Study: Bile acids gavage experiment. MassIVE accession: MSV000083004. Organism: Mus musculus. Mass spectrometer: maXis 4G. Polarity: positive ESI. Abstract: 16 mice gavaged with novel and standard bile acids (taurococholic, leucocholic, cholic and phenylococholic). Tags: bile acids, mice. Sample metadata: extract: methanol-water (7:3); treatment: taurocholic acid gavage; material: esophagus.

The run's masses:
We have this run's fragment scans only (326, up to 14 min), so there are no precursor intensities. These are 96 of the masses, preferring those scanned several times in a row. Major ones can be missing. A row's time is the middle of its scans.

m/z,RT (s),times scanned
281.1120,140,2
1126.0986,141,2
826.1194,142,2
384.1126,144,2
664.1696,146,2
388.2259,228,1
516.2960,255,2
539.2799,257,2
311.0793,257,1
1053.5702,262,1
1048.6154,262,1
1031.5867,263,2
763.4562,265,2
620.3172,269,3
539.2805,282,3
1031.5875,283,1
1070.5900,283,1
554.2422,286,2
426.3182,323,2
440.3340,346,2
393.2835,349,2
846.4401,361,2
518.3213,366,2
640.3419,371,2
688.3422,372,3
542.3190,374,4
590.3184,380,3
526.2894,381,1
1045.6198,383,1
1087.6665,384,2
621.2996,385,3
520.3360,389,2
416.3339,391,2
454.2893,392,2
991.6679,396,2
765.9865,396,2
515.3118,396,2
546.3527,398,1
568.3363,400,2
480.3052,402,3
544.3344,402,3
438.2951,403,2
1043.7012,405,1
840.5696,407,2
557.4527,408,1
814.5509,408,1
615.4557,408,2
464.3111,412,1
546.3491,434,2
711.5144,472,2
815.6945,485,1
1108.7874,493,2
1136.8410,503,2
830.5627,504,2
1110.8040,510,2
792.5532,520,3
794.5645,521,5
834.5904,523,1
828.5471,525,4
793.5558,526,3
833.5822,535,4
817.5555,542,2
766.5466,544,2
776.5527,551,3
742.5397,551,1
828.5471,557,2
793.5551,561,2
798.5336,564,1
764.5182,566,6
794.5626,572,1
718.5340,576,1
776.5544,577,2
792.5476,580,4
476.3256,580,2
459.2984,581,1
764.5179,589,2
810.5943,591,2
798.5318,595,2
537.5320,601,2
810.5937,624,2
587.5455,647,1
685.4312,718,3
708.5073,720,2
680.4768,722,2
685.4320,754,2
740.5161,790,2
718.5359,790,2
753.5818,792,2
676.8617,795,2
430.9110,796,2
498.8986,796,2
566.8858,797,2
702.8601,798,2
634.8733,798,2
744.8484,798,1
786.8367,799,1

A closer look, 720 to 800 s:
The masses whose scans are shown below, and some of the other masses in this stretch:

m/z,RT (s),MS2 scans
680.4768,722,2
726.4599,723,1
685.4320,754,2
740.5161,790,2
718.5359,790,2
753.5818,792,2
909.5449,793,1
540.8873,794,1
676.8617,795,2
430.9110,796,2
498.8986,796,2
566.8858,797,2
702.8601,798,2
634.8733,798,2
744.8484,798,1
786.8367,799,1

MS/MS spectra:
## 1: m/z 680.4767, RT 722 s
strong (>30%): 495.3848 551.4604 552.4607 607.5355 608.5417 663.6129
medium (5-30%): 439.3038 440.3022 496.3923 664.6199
Tentative composition C42H67NO4P+. A better scan would help confirm this.

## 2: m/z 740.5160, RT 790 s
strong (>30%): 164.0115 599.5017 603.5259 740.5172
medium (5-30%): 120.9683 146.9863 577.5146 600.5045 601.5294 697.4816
C39H76NNaO8P+; most likely C39H76NO8P as [M+Na]+. No structure assigned.
Annotated peaks:
  m/z 120.9683 C2H2O4P+
  m/z 599.5017 C37H68NaO4+
  m/z 697.4816 C37H71NaO8P+ loss of C2H5N
  m/z 740.5172 C39H76NNaO8P+ precursor

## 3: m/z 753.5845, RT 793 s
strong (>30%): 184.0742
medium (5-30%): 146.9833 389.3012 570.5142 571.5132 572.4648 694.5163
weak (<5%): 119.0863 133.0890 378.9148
C43H82N2O6P+; most likely C43H81N2O6P as [M+H]+. No structure assigned.
Annotated peaks:
  m/z 119.0863 C9H11+
  m/z 146.9833 C4H4O4P+
  m/z 184.0742 C5H15NO4P+
  m/z 694.5163 C40H73NO6P+ loss of C3H9N

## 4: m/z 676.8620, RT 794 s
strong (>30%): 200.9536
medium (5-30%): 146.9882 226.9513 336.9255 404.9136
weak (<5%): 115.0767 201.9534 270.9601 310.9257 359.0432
Likely inorganic or metal-containing ion.

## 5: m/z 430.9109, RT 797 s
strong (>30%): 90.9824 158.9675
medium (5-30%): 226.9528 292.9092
Likely salt cluster ion. A better scan would help confirm this.

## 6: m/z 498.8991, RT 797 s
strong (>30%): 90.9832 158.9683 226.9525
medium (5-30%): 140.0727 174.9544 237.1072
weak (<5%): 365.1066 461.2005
Likely salt cluster ion.

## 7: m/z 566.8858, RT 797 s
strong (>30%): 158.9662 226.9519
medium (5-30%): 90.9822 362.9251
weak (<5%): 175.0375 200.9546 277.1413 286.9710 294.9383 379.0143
Likely salt cluster ion.

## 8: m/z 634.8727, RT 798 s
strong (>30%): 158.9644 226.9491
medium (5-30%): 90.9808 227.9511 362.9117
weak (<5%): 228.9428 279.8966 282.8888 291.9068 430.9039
Likely salt cluster ion.

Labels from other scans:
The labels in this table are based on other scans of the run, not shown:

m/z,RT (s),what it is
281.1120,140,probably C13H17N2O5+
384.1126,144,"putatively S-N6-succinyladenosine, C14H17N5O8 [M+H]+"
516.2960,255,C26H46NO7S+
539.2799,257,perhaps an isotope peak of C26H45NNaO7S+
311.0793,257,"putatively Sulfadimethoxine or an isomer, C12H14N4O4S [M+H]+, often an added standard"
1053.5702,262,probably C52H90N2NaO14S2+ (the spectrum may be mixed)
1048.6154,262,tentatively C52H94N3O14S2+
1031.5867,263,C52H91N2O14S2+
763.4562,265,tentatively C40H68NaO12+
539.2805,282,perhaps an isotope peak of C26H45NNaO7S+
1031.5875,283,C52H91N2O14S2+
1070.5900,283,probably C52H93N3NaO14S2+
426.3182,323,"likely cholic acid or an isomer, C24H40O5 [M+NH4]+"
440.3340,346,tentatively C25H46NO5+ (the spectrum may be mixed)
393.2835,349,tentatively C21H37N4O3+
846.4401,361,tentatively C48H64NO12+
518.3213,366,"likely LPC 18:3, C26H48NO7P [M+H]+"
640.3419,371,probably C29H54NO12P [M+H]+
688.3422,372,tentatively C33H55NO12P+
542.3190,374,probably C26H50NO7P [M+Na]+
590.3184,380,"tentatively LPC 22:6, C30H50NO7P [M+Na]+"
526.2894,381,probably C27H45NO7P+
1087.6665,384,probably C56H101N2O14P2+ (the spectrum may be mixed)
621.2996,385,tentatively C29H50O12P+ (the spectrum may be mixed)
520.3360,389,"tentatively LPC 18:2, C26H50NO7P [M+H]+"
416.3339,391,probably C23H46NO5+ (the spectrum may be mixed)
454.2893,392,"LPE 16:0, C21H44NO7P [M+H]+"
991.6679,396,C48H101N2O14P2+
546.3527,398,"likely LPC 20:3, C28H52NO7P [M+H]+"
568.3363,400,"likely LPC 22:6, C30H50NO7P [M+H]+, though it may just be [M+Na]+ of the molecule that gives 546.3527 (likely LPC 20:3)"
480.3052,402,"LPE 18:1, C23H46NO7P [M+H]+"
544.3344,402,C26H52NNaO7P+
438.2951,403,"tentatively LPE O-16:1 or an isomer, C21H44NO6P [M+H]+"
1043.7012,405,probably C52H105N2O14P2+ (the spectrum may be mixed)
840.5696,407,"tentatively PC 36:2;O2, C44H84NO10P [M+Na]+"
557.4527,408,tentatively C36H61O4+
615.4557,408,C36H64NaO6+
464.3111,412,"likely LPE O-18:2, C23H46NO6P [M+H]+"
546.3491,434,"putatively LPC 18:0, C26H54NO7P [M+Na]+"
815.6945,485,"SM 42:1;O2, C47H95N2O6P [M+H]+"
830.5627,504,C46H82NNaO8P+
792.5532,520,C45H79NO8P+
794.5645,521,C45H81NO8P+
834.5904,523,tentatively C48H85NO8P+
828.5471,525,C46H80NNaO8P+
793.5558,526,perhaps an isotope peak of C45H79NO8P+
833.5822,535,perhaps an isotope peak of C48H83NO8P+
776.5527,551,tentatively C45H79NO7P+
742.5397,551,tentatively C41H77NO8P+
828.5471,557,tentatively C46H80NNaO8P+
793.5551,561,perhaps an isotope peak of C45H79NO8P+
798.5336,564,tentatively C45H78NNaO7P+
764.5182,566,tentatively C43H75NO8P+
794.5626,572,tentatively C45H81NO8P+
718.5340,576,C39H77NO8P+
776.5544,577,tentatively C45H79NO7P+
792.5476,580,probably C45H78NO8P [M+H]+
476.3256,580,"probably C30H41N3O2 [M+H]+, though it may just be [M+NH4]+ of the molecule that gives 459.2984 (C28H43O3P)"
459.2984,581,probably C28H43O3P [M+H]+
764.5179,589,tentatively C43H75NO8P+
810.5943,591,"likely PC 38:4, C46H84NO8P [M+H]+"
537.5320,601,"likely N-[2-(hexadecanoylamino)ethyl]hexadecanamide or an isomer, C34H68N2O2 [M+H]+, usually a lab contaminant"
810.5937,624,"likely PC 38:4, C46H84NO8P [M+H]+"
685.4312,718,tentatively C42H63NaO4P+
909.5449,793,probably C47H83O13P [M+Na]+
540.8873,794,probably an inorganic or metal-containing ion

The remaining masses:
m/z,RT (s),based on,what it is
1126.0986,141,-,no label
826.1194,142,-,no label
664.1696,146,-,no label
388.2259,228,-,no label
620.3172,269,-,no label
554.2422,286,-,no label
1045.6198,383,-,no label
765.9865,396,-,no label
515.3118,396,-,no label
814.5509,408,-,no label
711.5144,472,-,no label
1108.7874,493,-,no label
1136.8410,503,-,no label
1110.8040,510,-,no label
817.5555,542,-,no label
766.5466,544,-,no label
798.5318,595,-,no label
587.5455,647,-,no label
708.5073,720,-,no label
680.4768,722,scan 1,tentatively C42H67NO4P+
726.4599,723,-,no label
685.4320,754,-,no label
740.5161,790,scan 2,probably C39H76NO8P [M+Na]+
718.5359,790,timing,probably [M+H]+ of the molecule that gives 740.5161 (C39H76NO8P)
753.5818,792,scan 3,probably C43H81N2O6P [M+H]+
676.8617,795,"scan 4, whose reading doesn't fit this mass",no label
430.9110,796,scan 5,probably a salt cluster ion
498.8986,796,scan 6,probably a salt cluster ion
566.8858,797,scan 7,probably a salt cluster ion
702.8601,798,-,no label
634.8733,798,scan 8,probably a salt cluster ion
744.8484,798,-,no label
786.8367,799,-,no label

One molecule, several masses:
- At 790 s, 2 masses probably come from one molecule, C39H76NO8P: 740.5161 [M+Na]+ and 718.5359 [M+H]+.